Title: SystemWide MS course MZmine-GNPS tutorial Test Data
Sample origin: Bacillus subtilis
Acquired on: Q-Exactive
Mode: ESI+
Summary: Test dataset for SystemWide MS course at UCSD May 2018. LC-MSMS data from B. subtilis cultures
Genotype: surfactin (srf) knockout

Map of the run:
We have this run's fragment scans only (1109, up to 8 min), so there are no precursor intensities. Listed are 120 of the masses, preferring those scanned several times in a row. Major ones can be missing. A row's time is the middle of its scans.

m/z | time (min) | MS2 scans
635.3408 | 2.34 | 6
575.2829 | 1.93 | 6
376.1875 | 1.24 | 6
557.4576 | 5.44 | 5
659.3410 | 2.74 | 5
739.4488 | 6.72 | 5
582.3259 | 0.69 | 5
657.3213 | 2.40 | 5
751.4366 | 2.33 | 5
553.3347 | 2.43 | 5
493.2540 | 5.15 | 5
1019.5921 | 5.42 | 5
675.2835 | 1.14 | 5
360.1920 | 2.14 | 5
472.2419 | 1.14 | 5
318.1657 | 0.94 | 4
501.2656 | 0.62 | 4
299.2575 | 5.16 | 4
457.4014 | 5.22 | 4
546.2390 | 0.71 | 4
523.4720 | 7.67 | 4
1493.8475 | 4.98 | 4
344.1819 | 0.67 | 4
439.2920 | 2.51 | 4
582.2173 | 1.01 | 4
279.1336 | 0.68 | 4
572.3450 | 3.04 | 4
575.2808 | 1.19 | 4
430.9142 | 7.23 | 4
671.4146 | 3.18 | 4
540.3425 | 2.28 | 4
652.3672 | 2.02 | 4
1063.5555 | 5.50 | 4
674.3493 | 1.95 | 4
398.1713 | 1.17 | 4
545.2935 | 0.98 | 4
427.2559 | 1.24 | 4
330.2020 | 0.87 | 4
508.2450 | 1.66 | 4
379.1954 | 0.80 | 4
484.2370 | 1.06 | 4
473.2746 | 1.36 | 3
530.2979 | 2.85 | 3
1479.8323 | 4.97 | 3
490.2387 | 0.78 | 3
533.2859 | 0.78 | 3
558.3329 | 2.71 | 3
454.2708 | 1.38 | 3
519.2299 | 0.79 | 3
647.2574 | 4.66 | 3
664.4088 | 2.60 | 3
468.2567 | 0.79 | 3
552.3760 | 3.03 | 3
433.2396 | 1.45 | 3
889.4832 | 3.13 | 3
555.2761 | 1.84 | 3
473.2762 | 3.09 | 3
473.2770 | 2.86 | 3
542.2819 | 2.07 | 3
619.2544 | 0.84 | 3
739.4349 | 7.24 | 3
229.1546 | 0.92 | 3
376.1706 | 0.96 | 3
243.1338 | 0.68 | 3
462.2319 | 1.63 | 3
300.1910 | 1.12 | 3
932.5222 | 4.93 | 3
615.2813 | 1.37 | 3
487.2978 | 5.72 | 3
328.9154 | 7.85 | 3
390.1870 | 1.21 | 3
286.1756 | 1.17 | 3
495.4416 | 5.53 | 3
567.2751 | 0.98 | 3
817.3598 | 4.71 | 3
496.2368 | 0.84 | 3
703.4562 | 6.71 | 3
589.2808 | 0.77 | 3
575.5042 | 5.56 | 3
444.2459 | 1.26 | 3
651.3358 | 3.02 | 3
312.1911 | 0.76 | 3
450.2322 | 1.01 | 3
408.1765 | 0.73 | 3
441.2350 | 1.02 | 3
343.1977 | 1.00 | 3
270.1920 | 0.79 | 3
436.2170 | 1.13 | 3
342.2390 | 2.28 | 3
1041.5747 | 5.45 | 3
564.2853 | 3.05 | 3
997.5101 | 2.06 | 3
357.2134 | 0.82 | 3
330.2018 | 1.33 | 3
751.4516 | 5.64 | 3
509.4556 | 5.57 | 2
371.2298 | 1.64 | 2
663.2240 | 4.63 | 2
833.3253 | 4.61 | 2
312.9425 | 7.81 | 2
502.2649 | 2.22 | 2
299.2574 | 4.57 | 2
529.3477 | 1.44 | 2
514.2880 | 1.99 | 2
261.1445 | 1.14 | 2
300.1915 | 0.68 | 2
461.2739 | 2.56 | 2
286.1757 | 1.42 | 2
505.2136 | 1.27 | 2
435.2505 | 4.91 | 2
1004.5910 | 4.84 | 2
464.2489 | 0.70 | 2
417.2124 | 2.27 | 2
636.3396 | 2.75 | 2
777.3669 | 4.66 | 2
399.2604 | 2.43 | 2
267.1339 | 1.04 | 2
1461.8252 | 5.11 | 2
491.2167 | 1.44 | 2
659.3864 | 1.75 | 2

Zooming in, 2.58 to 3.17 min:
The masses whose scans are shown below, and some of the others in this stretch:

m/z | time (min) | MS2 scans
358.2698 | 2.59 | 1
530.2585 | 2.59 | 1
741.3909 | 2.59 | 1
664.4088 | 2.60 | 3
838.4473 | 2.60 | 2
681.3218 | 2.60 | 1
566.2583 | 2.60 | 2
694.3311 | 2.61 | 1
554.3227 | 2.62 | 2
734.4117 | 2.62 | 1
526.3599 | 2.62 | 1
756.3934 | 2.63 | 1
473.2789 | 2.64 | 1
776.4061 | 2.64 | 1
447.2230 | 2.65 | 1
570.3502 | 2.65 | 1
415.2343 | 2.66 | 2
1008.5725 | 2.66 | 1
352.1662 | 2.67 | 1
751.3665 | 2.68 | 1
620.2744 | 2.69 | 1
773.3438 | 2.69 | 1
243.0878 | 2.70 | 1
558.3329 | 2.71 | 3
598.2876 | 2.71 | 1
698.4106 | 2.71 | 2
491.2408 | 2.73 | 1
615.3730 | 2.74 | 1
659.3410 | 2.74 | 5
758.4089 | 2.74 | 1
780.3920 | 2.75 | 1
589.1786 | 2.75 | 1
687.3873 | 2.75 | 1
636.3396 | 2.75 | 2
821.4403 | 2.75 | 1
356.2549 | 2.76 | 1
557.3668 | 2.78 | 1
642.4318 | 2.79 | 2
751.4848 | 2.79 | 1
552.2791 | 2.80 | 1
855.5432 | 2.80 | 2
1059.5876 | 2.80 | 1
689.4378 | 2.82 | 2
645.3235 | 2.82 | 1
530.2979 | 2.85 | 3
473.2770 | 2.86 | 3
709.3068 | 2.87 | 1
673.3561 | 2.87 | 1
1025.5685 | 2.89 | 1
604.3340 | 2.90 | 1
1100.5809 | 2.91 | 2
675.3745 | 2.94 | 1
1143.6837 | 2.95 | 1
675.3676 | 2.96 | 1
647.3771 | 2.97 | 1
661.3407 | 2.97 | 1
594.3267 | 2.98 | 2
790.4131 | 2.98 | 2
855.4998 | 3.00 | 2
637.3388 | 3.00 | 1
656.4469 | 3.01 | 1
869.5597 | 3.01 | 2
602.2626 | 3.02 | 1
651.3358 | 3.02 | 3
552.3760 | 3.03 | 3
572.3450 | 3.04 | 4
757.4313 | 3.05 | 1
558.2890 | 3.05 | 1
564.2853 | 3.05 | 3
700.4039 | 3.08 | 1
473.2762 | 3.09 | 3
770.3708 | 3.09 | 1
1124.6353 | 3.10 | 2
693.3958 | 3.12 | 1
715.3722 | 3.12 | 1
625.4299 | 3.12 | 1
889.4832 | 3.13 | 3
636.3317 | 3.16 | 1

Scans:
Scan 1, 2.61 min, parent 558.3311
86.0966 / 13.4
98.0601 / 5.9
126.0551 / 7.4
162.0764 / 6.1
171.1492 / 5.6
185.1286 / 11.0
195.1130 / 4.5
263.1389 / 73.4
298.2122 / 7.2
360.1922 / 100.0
Tentatively CC(C)C(N)C(=O)NC(C(=O)N1CCCC1C(=O)N1CCCC1C(=O)NC(Cc1ccccc1)C(=O)O)C(C)C or a related isomer (C29H43N5O6, [M+H]+).
Fragment ions: 86.0966 = C5H12N+; 98.0601 = C5H8NO+; 126.0551 = C6H8NO2+; 162.0764 = C6H12NO4+; 171.1492 = C9H19N2O+; 185.1286 = C9H17N2O2+; 195.1130 = C10H15N2O2+; 263.1389 = C14H19N2O3+; 298.2122 = C15H28N3O3+; 360.1922 = C19H26N3O4+ loss of C10H18N2O2

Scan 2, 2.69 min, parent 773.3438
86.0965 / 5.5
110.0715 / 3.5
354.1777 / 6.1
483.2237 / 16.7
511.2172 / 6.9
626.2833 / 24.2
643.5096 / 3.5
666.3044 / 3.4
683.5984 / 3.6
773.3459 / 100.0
Tentatively CC(C)C(NC(=O)C1CCCN1C(=O)C(N)Cc1ccc(O)cc1)C(=O)NC(CCC(=O)O)C(=O)N1CCCC1C(=O)NC(Cc1ccccc1)C(=O)O or a related isomer (C38H50N6O10, [M+Na]+). Another ion of the same compound would help confirm this.
Fragment ions: 86.0965 = C5H12N+; 110.0715 = C5H8N3+; 666.3044 = C35H44N3O10+ loss of C3H6N3Na; 773.3459 = precursor

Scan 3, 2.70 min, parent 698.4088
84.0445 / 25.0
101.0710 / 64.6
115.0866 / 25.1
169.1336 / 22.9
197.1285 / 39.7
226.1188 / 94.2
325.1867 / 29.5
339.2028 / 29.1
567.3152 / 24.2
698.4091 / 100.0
Ion C32H56N7O10+, likely [M+H]+ of C32H55N7O10; structure open. A better scan would help confirm this.
Fragment ions: 84.0445 = C4H6NO+; 101.0710 = C4H9N2O+; 115.0866 = C5H11N2O+; 169.1336 = C9H17N2O+; 197.1285 = C10H17N2O2+; 226.1188 = C10H16N3O3+; 698.4091 = precursor

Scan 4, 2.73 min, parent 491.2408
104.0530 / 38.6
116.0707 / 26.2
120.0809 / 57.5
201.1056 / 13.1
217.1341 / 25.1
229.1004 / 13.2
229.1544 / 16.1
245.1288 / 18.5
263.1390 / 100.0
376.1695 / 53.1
By mass alone: 120.0809 C8H10N+, 116.0707 C5H10NO2+. Often a marker: 120.0809 (phenylalanine immonium); isomers are possible.

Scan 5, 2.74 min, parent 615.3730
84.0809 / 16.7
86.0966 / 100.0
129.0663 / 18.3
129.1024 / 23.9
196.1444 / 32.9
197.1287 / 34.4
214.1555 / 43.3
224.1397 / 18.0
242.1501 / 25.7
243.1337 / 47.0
Tentative composition C28H51N6O9+.
Fragment ions: 84.0809 = C5H10N+; 86.0966 = C5H12N+; 129.0663 = C5H9N2O2+; 129.1024 = C6H13N2O+; 196.1444 = C10H18N3O+; 197.1287 = C10H17N2O2+; 214.1555 = C10H20N3O2+; 224.1397 = C11H18N3O2+; 242.1501 = C11H20N3O3+; 243.1337 = C11H19N2O4+

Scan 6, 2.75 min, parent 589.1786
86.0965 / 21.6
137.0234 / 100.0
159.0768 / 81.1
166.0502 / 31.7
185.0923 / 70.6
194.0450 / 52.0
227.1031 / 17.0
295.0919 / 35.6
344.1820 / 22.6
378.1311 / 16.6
Ion C26H29N4O12+, likely [M+H]+ of C26H28N4O12; structure open.
Fragment ions: 86.0965 = C5H12N+; 137.0234 = C7H5O3+; 159.0768 = C6H11N2O3+; 166.0502 = C8H8NO3+; 185.0923 = C8H13N2O3+; 194.0450 = C9H8NO4+; 227.1031 = C10H15N2O4+; 295.0919 = C13H15N2O6+

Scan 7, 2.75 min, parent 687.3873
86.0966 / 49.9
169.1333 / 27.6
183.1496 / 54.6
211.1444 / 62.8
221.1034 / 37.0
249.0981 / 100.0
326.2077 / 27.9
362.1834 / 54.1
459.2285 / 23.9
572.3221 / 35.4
By mass alone: 86.0966 C5H12N+. Often a marker: 86.0966 (leucine or isoleucine immonium); isomers are possible.

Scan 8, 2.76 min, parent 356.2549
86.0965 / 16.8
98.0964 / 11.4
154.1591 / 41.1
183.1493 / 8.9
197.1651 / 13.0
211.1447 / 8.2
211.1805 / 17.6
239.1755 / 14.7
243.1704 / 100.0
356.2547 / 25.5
Ion C18H34N3O4+, likely [M+H]+ of C18H33N3O4; structure open. Class: Carboxylic acids and derivatives.
Fragment ions: 86.0965 = C5H12N+; 98.0964 = C6H12N+; 154.1591 = C10H20N+; 183.1493 = C10H19N2O+ loss of C8H15NO3; 197.1651 = C11H21N2O+ loss of C7H13NO3; 211.1447 = C11H19N2O2+ loss of C7H15NO2; 211.1805 = C12H23N2O+ loss of C6H11NO3; 239.1755 = C13H23N2O2+ loss of C5H11NO2; 243.1704 = C12H23N2O3+ loss of C6H11NO; 356.2547 = precursor

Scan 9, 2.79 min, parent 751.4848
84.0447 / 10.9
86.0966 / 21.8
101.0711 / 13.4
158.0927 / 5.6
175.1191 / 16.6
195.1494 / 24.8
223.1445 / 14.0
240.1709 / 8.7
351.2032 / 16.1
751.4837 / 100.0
Tentative formulas, best first: C39H67N4O10+, score 0.08. By mass alone: 101.0711 C4H9N2O+, 86.0966 C5H12N+, 84.0447 C4H6NO+. Often a marker: 86.0966 (leucine or isoleucine immonium), 84.0447 (glutamate or glutamine fragment); isomers are possible.

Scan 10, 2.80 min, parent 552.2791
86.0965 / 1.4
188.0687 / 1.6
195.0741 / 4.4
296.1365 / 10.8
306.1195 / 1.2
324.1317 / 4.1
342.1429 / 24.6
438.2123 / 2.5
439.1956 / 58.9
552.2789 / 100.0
Tentatively CC(C)CC(NC(=O)C1CCCN1C(=O)C(Cc1ccccc1)NC(=O)C1CCCN1C(=O)CN)C(=O)O or a related isomer (C27H39N5O6, [M+Na]+).
Fragment ions: 195.0741 = C7H12N2NaO3+; 552.2789 = precursor

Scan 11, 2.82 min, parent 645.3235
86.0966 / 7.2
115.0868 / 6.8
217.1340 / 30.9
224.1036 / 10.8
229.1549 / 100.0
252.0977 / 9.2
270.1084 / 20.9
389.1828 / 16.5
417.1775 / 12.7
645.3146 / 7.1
By mass alone: 115.0868 C5H11N2O+, 86.0966 C5H12N+.

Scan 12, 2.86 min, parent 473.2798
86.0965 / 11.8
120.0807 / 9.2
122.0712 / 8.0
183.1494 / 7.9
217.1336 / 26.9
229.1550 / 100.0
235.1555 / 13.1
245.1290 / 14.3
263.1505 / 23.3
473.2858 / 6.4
Ion C25H37N4O5+, likely [M+H]+ of C25H36N4O5; structure open.
Chance of each structure for C25H36N4O5 [M+H]+: CCC(C)C(NC(=O)C1CCCN1C(=O)C(Cc1ccccc1)NC(=O)C1CCCN1)C(=O)O (in silico), p=19%; CC(C)CC(NC(=O)C1CCCN1C(=O)C(Cc1ccccc1)NC(=O)C1CCCN1)C(=O)O (in silico), p=3%; none of these, p=78%
Fragment ions: 86.0965 = C5H12N+; 120.0807 = C8H10N+; 122.0712 = C6H8N3+; 183.1494 = C10H19N2O+; 217.1336 = C13H17N2O+; 229.1550 = C11H21N2O3+; 235.1555 = C12H19N4O+; 245.1290 = C14H17N2O2+; 263.1505 = C13H19N4O2+

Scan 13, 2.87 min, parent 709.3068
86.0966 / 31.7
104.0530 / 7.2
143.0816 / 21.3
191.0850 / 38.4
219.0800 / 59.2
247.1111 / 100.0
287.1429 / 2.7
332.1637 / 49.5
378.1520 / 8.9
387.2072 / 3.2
By mass alone: 143.0816 C6H11N2O2+, 86.0966 C5H12N+. Often a marker: 86.0966 (leucine or isoleucine immonium); isomers are possible.

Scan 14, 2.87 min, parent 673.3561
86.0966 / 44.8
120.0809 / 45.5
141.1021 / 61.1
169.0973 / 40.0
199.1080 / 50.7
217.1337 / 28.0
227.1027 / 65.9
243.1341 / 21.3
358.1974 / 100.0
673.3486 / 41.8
By mass alone: 120.0809 C8H10N+, 86.0966 C5H12N+. Often a marker: 120.0809 (phenylalanine immonium), 86.0966 (leucine or isoleucine immonium); isomers are possible.

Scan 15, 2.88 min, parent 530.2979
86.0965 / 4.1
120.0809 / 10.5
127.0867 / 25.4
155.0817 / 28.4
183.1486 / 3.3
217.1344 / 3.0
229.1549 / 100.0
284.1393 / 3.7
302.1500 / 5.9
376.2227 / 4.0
Appears at about the same time as scan 10, and together they fit one molecule, C27H39N5O6, as [M+Na]+ there and [M+H]+ here. The ion is then C27H40N5O6+.
Chance of each structure for C27H39N5O6 [M+H]+: CCC(C)C(NC(=O)C1CCCN1C(=O)C(Cc1ccccc1)NC(=O)C1CCCN1C(=O)CN)C(=O)O, p=49%; CC(C)CC(NC(=O)C1CCCN1C(=O)C(Cc1ccccc1)NC(=O)C1CCCN1C(=O)CN)C(=O)O, p=21%; none of these, p=30%
Fragment ions: 86.0965 = C5H12N+; 120.0809 = C8H10N+; 127.0867 = C6H11N2O+; 155.0817 = C7H11N2O2+; 229.1549 = C11H21N2O3+; 302.1500 = C16H20N3O3+; 376.2227 = C20H30N3O4+ loss of C7H10N2O2

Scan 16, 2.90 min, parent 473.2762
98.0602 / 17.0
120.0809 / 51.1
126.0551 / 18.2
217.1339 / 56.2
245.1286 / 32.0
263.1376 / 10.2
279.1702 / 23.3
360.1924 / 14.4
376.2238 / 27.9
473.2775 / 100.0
Ion C25H37N4O5+, likely [M+H]+ of C25H36N4O5; structure open.
Chance of each structure for C25H36N4O5 [M+H]+: CC(C)CC(NC(=O)C(Cc1ccccc1)NC(=O)C1CCCN1C(=O)C1CCCN1)C(=O)O (in silico), p=16%; CCC(C)C(NC(=O)C(Cc1ccccc1)NC(=O)C1CCCN1C(=O)C1CCCN1)C(=O)O (in silico), p=7%; none of these, p=77%
Fragment ions: 98.0602 = C5H8NO+; 120.0809 = C8H10N+; 126.0551 = C6H8NO2+; 217.1339 = C13H17N2O+; 245.1286 = C14H17N2O2+; 279.1702 = C15H23N2O3+ loss of C10H14N2O2; 360.1924 = C19H26N3O4+ loss of C6H11NO; 376.2238 = C20H30N3O4+ loss of C5H7NO; 473.2775 = precursor

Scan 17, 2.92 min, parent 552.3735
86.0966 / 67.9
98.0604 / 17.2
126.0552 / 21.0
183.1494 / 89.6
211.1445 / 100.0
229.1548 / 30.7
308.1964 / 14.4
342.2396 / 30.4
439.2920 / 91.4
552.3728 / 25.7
Ion C28H50N5O6+, likely [M+H]+ of C28H49N5O6; structure open.
Fragment ions: 86.0966 = C5H12N+; 98.0604 = C5H8NO+; 126.0552 = C6H8NO2+; 183.1494 = C10H19N2O+; 211.1445 = C11H19N2O2+; 229.1548 = C11H21N2O3+; 308.1964 = C16H26N3O3+; 342.2396 = C17H32N3O4+; 439.2920 = C22H39N4O5+ loss of C6H11NO; 552.3728 = precursor

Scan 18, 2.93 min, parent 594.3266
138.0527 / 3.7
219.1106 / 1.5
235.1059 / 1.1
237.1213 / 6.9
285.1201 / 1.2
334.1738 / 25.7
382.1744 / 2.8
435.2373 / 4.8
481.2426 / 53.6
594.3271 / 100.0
Tentatively CC(C)CC(NC(=O)C(Cc1ccccc1)NC(=O)C1CCCN1C(=O)C1CCCN1C(=O)C(N)C(C)C)C(=O)O or a related isomer (C30H45N5O6, [M+Na]+). Class: Polypeptides.
Chance of each structure for C30H45N5O6 [M+Na]+: CC(C)CC(NC(=O)C(Cc1ccccc1)NC(=O)C1CCCN1C(=O)C1CCCN1C(=O)C(N)C(C)C)C(=O)O, p=37%; CCC(C)C(NC(=O)C(Cc1ccccc1)NC(=O)C1CCCN1C(=O)C1CCCN1C(=O)C(N)C(C)C)C(=O)O (in silico), p=7%; none of these, p=56%
Fragment ions: 138.0527 = C5H9NNaO2+; 237.1213 = C10H18N2NaO3+; 594.3271 = precursor

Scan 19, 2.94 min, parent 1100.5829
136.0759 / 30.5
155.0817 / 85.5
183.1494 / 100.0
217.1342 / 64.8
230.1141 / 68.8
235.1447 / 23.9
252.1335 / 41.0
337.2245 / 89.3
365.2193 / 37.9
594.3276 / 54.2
Tentatively CCC(C)C(NC(=O)C1CCCN1C(=O)CNC(=O)C1CCCN1C(=O)C(Cc1ccccc1)NC(=O)C1CCCN1C(=O)C(Cc1ccc(O)cc1)NC(=O)C(N)C(C)C)C(=O)N1CCCC1C(=O)NC(CC(N)=O)C(=O)O or a related isomer (C55H77N11O13, [M+H]+). Class: Carboxylic acids and derivatives.
Chance of each structure for C55H77N11O13 [M+H]+: CCC(C)C(NC(=O)C1CCCN1C(=O)CNC(=O)C1CCCN1C(=O)C(Cc1ccccc1)NC(=O)C1CCCN1C(=O)C(Cc1ccc(O)cc1)NC(=O)C(N)C(C)C)C(=O)N1CCCC1C(=O)NC(CC(N)=O)C(=O)O, p=20%; none of these, p=80%
Fragment ions: 136.0759 = C8H10NO+; 155.0817 = C7H11N2O2+; 183.1494 = C10H19N2O+; 217.1342 = C13H17N2O+; 235.1447 = C13H19N2O2+; 252.1335 = C12H18N3O3+; 337.2245 = C17H29N4O3+

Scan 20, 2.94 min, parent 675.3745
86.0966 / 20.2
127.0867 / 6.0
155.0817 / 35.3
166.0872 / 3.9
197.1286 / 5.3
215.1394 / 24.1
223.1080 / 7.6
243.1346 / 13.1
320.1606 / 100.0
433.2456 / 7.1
Ion C33H51N6O9+, likely [M+H]+ of C33H50N6O9; structure open.
Fragment ions: 86.0966 = C5H12N+; 127.0867 = C6H11N2O+; 155.0817 = C7H11N2O2+; 197.1286 = C10H17N2O2+; 215.1394 = C10H19N2O3+; 223.1080 = C11H15N2O3+; 320.1606 = C16H22N3O4+

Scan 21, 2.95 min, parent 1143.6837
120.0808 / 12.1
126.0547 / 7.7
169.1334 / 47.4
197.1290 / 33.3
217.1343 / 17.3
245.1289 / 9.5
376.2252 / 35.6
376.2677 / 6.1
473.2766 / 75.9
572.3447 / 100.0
Appears at about the same time as scan 18, and the two masses fit one molecule, C30H45N5O6, as [M+Na]+ there and [2M+H]+ here. The ion is then C60H91N10O12+.
Fragment ions: 120.0808 = C8H10N+; 126.0547 = C6H8NO2+; 169.1334 = C9H17N2O+; 197.1290 = C10H17N2O2+; 217.1343 = C13H17N2O+; 245.1289 = C14H17N2O2+

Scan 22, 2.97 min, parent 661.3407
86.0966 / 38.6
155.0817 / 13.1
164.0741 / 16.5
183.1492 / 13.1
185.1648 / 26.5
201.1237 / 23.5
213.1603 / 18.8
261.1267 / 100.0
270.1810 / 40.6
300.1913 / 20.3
Tentative formulas, best first: C28H49N6O12+, score 0.11. By mass alone: 155.0817 C7H11N2O2+, 86.0966 C5H12N+. Often a marker: 86.0966 (leucine or isoleucine immonium); isomers are possible.

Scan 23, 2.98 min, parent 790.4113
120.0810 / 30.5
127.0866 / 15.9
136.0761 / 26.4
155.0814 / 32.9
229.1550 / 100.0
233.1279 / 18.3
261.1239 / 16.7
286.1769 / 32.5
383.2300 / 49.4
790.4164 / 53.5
[M+H]+ of C41H55N7O9; probably CCC(C)C(NC(=O)C1CCCN1C(=O)CNC(=O)C1CCCN1C(=O)C(Cc1ccccc1)NC(=O)C1CCCN1C(=O)C(N)Cc1ccc(O)cc1)C(=O)O or a near isomer.
Fragment ions: 120.0810 = C8H10N+; 127.0866 = C6H11N2O+; 136.0761 = C8H10NO+; 155.0814 = C7H11N2O2+; 229.1550 = C11H21N2O3+; 233.1279 = C13H17N2O2+; 261.1239 = C14H17N2O3+; 790.4164 = precursor

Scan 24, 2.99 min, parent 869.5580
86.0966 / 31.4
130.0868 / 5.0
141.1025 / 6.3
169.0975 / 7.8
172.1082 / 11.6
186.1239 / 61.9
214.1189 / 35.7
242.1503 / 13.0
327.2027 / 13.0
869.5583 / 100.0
By mass alone: 169.0975 C8H13N2O2+, 141.1025 C7H13N2O+, 130.0868 C6H12NO2+, 86.0966 C5H12N+. Often a marker: 86.0966 (leucine or isoleucine immonium); isomers are possible.

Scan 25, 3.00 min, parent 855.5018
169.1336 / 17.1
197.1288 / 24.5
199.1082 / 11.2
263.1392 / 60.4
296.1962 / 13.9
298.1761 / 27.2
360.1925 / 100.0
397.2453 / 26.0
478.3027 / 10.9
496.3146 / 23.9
Tentatively CC(C)C(NC(=O)C(NC(=O)C1CCCN1C(=O)C(N)C(C)O)C(C)C)C(=O)NC(C(=O)N1CCCC1C(=O)N1CCCC1C(=O)NC(Cc1ccccc1)C(=O)O)C(C)C or a related isomer (C43H66N8O10, [M+H]+). Class: Polypeptides.
Fragment ions: 169.1336 = C9H17N2O+; 197.1288 = C10H17N2O2+; 199.1082 = C9H15N2O3+; 263.1392 = C14H19N2O3+; 296.1962 = C15H26N3O3+

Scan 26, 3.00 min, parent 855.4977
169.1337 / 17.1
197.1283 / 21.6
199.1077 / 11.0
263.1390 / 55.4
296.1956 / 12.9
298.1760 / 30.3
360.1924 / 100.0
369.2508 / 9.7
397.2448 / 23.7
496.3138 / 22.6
Tentatively CC(C)C(NC(=O)C(NC(=O)C1CCCN1C(=O)C(N)C(C)O)C(C)C)C(=O)NC(C(=O)N1CCCC1C(=O)N1CCCC1C(=O)NC(Cc1ccccc1)C(=O)O)C(C)C or a related isomer (C43H66N8O10, [M+H]+).
Fragment ions: 169.1337 = C9H17N2O+; 197.1283 = C10H17N2O2+; 199.1077 = C9H15N2O3+; 263.1390 = C14H19N2O3+; 298.1760 = C14H24N3O4+

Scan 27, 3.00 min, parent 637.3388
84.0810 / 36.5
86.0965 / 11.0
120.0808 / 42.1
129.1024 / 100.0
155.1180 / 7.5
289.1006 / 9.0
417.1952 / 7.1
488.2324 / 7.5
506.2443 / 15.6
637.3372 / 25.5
Ion C30H49N6O7S+, likely [M+H]+ of C30H48N6O7S; structure open.
Fragment ions: 84.0810 = C5H10N+; 86.0965 = C5H12N+; 120.0808 = C8H10N+; 129.1024 = C6H13N2O+; 155.1180 = C8H15N2O+; 488.2324 = C24H34N5O4S+ loss of C6H15NO3; 506.2443 = C24H36N5O5S+ loss of C6H13NO2; 637.3372 = precursor

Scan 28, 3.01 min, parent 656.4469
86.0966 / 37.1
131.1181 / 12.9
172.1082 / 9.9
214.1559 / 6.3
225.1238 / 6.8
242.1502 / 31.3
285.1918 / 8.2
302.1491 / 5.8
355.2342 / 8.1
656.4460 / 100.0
Tentative formulas, best first: C34H62N3O9+, score 0.51. If C34H62N3O9+: fragment formulas: 355.2342 C16H35O8+, 302.1491 C16H20N3O3+, 242.1502 C11H20N3O3+, 225.1238 C11H17N2O3+, 214.1559 C10H20N3O2+, 172.1082 C7H14N3O2+, 131.1181 C6H15N2O+, 86.0966 C5H12N+.

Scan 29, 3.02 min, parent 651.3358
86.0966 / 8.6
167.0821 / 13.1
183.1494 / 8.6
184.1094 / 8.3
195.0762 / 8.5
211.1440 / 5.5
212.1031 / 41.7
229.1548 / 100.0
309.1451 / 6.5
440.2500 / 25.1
Ion C30H47N6O10+, likely [M+H]+ of C30H46N6O10; structure open.
Fragment ions: 86.0966 = C5H12N+; 167.0821 = C8H11N2O2+; 183.1494 = C10H19N2O+; 195.0762 = C9H11N2O3+; 211.1440 = C11H19N2O2+; 212.1031 = C9H14N3O3+; 229.1548 = C11H21N2O3+

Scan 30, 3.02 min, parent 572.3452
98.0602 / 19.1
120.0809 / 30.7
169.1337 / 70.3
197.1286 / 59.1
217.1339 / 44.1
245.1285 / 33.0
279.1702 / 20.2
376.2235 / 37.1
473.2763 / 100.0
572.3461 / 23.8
Comes out with scan 18, and together they fit one molecule, C30H45N5O6, as [M+Na]+ there and [M+H]+ here. Tentatively CC(C)CC(NC(=O)C(Cc1ccccc1)NC(=O)C1CCCN1C(=O)C1CCCN1C(=O)C(N)C(C)C)C(=O)O or a related isomer (C30H45N5O6, [M+H]+). Class: Polypeptides.
Fragment ions: 98.0602 = C5H8NO+; 120.0809 = C8H10N+; 169.1337 = C9H17N2O+; 197.1286 = C10H17N2O2+; 217.1339 = C13H17N2O+; 245.1285 = C14H17N2O2+; 279.1702 = C15H23N2O3+; 376.2235 = C20H30N3O4+ loss of C10H16N2O2; 473.2763 = C25H37N4O5+ loss of C5H9NO; 572.3461 = precursor

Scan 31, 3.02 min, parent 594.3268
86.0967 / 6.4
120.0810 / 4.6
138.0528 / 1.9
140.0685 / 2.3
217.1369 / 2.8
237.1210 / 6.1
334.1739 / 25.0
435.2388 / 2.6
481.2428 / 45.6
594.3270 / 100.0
Tentatively CC(C)CC(NC(=O)C(Cc1ccccc1)NC(=O)C1CCCN1C(=O)C1CCCN1C(=O)C(N)C(C)C)C(=O)O or a related isomer (C30H45N5O6, [M+Na]+). Class: Polypeptides.
Chance of each structure for C30H45N5O6 [M+Na]+: CC(C)CC(NC(=O)C(Cc1ccccc1)NC(=O)C1CCCN1C(=O)C1CCCN1C(=O)C(N)C(C)C)C(=O)O, p=37%; CCC(C)C(NC(=O)C(Cc1ccccc1)NC(=O)C1CCCN1C(=O)C1CCCN1C(=O)C(N)C(C)C)C(=O)O (in silico), p=7%; none of these, p=56%
Fragment ions: 86.0967 = C5H12N+; 120.0810 = C8H10N+; 138.0528 = C5H9NNaO2+; 140.0685 = C5H11NNaO2+; 237.1210 = C10H18N2NaO3+; 594.3270 = precursor

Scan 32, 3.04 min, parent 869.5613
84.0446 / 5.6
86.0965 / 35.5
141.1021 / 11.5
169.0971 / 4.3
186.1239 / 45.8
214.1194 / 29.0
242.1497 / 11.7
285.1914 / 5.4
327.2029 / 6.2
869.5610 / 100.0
By mass alone: 86.0965 C5H12N+, 84.0446 C4H6NO+. Often a marker: 86.0965 (leucine or isoleucine immonium); isomers are possible.

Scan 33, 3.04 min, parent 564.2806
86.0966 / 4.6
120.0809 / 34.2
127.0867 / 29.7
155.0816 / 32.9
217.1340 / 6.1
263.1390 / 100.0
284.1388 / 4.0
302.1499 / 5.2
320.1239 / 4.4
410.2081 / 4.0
Ion C30H38N5O6+, likely [M+H]+ of C30H37N5O6; structure open. Class: Polypeptides.
Chance of each structure for C30H37N5O6 [M+H]+: NCC(=O)N1CCCC1C(=O)NC(Cc1ccccc1)C(=O)N1CCCC1C(=O)NC(Cc1ccccc1)C(=O)O (in silico), p=22%; none of these, p=78%
Fragment ions: 86.0966 = C5H12N+; 120.0809 = C8H10N+; 127.0867 = C6H11N2O+; 155.0816 = C7H11N2O2+; 217.1340 = C13H17N2O+; 263.1390 = C14H19N2O3+; 284.1388 = C16H18N3O2+; 302.1499 = C16H20N3O3+; 320.1239 = C15H18N3O5+

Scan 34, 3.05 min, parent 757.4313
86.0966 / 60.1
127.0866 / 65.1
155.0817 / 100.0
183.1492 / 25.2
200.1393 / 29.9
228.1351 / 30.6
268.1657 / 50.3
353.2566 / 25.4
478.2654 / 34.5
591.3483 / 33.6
By mass alone: 155.0817 C7H11N2O2+, 86.0966 C5H12N+. Often a marker: 86.0966 (leucine or isoleucine immonium); isomers are possible.

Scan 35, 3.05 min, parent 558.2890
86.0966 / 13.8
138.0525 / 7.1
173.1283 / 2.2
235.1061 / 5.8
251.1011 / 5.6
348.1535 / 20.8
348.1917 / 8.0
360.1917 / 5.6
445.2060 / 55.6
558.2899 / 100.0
Ion C26H41N5NaO7+, likely [M+Na]+ of C26H41N5O7; structure open.
Chance of each structure for C26H41N5O7 [M+Na]+: CCC(C)C(NC(=O)C1CCCN1C(=O)C1CCCN1C(=O)C(NC(=O)C1CCC(=O)N1)C(C)C)C(=O)O (in silico), p=9%; CC(C)CC(NC(=O)C1CCCN1C(=O)C1CCCN1C(=O)C(NC(=O)C1CCC(=O)N1)C(C)C)C(=O)O (in silico), p=4%; none of these, p=87%
Fragment ions: 86.0966 = C5H12N+; 138.0525 = C5H9NNaO2+; 235.1061 = C10H16N2NaO3+; 251.1011 = C10H16N2NaO4+; 348.1917 = C18H26N3O4+; 558.2899 = precursor

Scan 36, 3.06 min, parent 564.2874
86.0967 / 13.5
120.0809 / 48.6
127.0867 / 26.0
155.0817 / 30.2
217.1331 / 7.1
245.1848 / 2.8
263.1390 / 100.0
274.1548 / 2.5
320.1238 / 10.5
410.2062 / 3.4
By mass alone: 155.0817 C7H11N2O2+, 120.0809 C8H10N+, 86.0967 C5H12N+. Often a marker: 120.0809 (phenylalanine immonium); isomers are possible.

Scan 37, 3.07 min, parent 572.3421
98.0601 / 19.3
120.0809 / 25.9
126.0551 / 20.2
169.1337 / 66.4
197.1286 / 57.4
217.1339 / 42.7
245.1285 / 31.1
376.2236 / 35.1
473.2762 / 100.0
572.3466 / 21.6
Elutes with scan 18, and the two masses fit one molecule, C30H45N5O6, as [M+Na]+ there and [M+H]+ here. Tentatively CC(C)CC(NC(=O)C(Cc1ccccc1)NC(=O)C1CCCN1C(=O)C1CCCN1C(=O)C(N)C(C)C)C(=O)O or a related isomer (C30H45N5O6, [M+H]+).
Fragment ions: 98.0601 = C5H8NO+; 120.0809 = C8H10N+; 126.0551 = C6H8NO2+; 169.1337 = C9H17N2O+; 197.1286 = C10H17N2O2+; 217.1339 = C13H17N2O+; 245.1285 = C14H17N2O2+; 376.2236 = C20H30N3O4+ loss of C10H16N2O2; 473.2762 = C25H37N4O5+ loss of C5H9NO; 572.3466 = precursor

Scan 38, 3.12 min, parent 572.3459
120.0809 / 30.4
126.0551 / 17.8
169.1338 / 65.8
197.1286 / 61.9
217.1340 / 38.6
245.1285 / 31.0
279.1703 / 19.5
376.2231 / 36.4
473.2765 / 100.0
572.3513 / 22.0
Appears at about the same time as scan 18, and together they fit one molecule, C30H45N5O6, as [M+Na]+ there and [M+H]+ here. Tentatively CC(C)CC(NC(=O)C(Cc1ccccc1)NC(=O)C1CCCN1C(=O)C1CCCN1C(=O)C(N)C(C)C)C(=O)O or a related isomer (C30H45N5O6, [M+H]+).
Fragment ions: 120.0809 = C8H10N+; 126.0551 = C6H8NO2+; 169.1338 = C9H17N2O+; 197.1286 = C10H17N2O2+; 217.1340 = C13H17N2O+; 245.1285 = C14H17N2O2+; 279.1703 = C15H23N2O3+; 376.2231 = C20H30N3O4+ loss of C10H16N2O2; 473.2765 = C25H37N4O5+ loss of C5H9NO; 572.3513 = precursor

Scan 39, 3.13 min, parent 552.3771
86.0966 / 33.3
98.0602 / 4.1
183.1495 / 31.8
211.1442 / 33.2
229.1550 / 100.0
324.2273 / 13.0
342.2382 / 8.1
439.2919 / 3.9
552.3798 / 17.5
Ion C28H50N5O6+, likely [M+H]+ of C28H49N5O6; structure open.
Chance of each structure for C28H49N5O6 [M+H]+: CC(C)CC(N)C(=O)N1CCCC1C(=O)NC(CC(C)C)C(=O)N1CCCC1C(=O)NC(CC(C)C)C(=O)O, p=33%; CCC(C)C(N)C(=O)N1CCCC1C(=O)NC(C(=O)N1CCCC1C(=O)NC(C(=O)O)C(C)CC)C(C)CC (in silico), p=10%; none of these, p=57%
Fragment ions: 86.0966 = C5H12N+; 98.0602 = C5H8NO+; 183.1495 = C10H19N2O+; 211.1442 = C11H19N2O2+; 229.1550 = C11H21N2O3+; 324.2273 = C17H30N3O3+; 342.2382 = C17H32N3O4+; 552.3798 = precursor

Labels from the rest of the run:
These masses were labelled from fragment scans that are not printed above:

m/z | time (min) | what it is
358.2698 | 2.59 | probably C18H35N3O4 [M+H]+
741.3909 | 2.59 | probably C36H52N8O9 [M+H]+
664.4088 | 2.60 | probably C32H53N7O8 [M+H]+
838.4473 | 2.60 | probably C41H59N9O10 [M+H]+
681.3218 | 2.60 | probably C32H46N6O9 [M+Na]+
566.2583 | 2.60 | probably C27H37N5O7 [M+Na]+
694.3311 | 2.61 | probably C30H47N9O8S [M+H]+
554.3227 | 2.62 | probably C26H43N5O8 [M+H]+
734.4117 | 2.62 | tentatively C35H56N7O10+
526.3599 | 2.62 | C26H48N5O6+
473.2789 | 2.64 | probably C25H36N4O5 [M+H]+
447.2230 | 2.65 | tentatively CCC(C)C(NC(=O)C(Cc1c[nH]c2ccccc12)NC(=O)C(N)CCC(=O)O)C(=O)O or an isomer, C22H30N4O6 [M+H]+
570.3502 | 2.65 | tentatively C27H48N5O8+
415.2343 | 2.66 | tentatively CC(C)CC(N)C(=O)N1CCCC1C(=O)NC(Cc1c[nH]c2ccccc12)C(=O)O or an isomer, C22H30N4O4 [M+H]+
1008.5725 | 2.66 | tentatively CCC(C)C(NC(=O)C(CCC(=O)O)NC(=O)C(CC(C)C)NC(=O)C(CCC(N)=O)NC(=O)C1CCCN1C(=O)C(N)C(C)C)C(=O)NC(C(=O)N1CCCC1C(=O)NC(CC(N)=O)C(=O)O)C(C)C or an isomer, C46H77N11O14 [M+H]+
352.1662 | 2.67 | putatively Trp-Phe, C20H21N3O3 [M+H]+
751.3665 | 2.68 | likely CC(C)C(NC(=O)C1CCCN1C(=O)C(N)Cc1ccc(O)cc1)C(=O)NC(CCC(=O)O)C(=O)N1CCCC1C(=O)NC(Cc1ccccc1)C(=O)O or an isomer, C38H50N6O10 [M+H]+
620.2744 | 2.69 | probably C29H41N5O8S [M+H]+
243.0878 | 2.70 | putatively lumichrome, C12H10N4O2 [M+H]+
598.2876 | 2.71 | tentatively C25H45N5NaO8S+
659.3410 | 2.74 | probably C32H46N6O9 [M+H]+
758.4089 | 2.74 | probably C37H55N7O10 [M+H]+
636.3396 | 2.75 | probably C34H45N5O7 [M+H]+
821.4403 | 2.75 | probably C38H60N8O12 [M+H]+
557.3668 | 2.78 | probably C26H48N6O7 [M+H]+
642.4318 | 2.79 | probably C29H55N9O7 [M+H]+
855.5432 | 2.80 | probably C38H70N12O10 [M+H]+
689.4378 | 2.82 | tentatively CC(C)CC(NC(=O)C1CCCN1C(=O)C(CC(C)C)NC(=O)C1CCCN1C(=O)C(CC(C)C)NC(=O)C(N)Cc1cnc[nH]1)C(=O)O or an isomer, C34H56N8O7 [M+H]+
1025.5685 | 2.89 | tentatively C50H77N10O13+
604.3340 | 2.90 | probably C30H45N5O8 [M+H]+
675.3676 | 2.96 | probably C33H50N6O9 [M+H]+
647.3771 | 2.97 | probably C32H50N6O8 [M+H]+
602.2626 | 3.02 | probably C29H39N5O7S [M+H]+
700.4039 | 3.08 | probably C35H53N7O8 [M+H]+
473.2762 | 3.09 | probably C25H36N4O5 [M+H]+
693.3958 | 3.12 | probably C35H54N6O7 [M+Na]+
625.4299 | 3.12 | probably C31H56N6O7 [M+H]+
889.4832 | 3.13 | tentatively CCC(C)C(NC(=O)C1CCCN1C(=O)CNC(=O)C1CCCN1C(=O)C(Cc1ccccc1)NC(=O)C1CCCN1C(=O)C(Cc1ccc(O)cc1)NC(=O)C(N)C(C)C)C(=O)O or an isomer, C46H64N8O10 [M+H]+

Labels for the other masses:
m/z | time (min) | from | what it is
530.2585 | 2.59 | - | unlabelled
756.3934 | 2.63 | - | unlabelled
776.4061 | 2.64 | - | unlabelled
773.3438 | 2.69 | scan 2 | tentatively CC(C)C(NC(=O)C1CCCN1C(=O)C(N)Cc1ccc(O)cc1)C(=O)NC(CCC(=O)O)C(=O)N1CCCC1C(=O)NC(Cc1ccccc1)C(=O)O or an isomer, C38H50N6O10 [M+Na]+
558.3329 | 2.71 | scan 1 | tentatively CC(C)C(N)C(=O)NC(C(=O)N1CCCC1C(=O)N1CCCC1C(=O)NC(Cc1ccccc1)C(=O)O)C(C)C or an isomer, C29H43N5O6 [M+H]+
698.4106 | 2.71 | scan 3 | probably C32H55N7O10 [M+H]+
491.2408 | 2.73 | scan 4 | unlabelled
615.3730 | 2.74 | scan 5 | tentatively C28H51N6O9+
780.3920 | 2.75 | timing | probably [M+Na]+ of the molecule that gives 758.4089 (C37H55N7O10)
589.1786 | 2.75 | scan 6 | probably C26H28N4O12 [M+H]+
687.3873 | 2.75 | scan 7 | unlabelled
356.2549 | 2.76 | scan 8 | probably C18H33N3O4 [M+H]+
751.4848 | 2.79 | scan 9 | unlabelled
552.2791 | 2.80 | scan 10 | tentatively CC(C)CC(NC(=O)C1CCCN1C(=O)C(Cc1ccccc1)NC(=O)C1CCCN1C(=O)CN)C(=O)O or an isomer, C27H39N5O6 [M+Na]+
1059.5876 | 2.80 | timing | probably [2M+H]+ of the molecule that gives 552.2791 (C27H39N5O6)
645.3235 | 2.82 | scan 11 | unlabelled
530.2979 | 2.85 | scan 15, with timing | probably [M+H]+ of the molecule that gives 552.2791 (C27H39N5O6)
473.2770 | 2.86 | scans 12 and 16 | probably C25H36N4O5 [M+H]+
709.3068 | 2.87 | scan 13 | unlabelled
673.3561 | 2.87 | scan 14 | unlabelled
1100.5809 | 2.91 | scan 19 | tentatively CCC(C)C(NC(=O)C1CCCN1C(=O)CNC(=O)C1CCCN1C(=O)C(Cc1ccccc1)NC(=O)C1CCCN1C(=O)C(Cc1ccc(O)cc1)NC(=O)C(N)C(C)C)C(=O)N1CCCC1C(=O)NC(CC(N)=O)C(=O)O or an isomer, C55H77N11O13 [M+H]+
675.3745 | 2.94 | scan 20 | probably C33H50N6O9 [M+H]+
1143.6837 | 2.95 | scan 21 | C60H91N10O12+
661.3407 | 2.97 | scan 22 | unlabelled
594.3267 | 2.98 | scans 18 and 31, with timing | probably [M+Na]+ of the molecule that gives 572.3450 (C30H45N5O6)
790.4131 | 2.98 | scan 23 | likely CCC(C)C(NC(=O)C1CCCN1C(=O)CNC(=O)C1CCCN1C(=O)C(Cc1ccccc1)NC(=O)C1CCCN1C(=O)C(N)Cc1ccc(O)cc1)C(=O)O or an isomer, C41H55N7O9 [M+H]+
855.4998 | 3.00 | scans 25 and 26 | tentatively CC(C)C(NC(=O)C(NC(=O)C1CCCN1C(=O)C(N)C(C)O)C(C)C)C(=O)NC(C(=O)N1CCCC1C(=O)N1CCCC1C(=O)NC(Cc1ccccc1)C(=O)O)C(C)C or an isomer, C43H66N8O10 [M+H]+
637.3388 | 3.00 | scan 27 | probably C30H48N6O7S [M+H]+
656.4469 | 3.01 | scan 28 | unlabelled
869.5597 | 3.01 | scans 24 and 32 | unlabelled
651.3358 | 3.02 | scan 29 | probably C30H46N6O10 [M+H]+
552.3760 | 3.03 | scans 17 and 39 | probably C28H49N5O6 [M+H]+
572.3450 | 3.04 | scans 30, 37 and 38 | tentatively CC(C)CC(NC(=O)C(Cc1ccccc1)NC(=O)C1CCCN1C(=O)C1CCCN1C(=O)C(N)C(C)C)C(=O)O or an isomer, C30H45N5O6 [M+H]+
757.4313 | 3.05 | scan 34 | unlabelled
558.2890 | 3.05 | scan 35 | probably C26H41N5O7 [M+Na]+
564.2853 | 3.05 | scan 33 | probably C30H37N5O6 [M+H]+
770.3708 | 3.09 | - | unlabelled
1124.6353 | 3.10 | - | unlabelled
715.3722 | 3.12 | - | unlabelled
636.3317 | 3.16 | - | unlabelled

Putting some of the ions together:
- At 2.74 min, 2 masses probably come from one molecule, C37H55N7O10: 758.4089 [M+H]+ and 780.3920 [M+Na]+.
- At 2.80 min, 3 masses probably come from one molecule, tentatively CC(C)CC(NC(=O)C1CCCN1C(=O)C(Cc1ccccc1)NC(=O)C1CCCN1C(=O)CN)C(=O)O or an isomer (C27H39N5O6): 552.2791 [M+Na]+, 530.2979 [M+H]+ and 1059.5876 [2M+H]+.
- At 3.04 min, 2 masses probably come from one molecule, tentatively CC(C)CC(NC(=O)C(Cc1ccccc1)NC(=O)C1CCCN1C(=O)C1CCCN1C(=O)C(N)C(C)C)C(=O)O or an isomer (C30H45N5O6): 572.3450 [M+H]+ and 594.3267 [M+Na]+.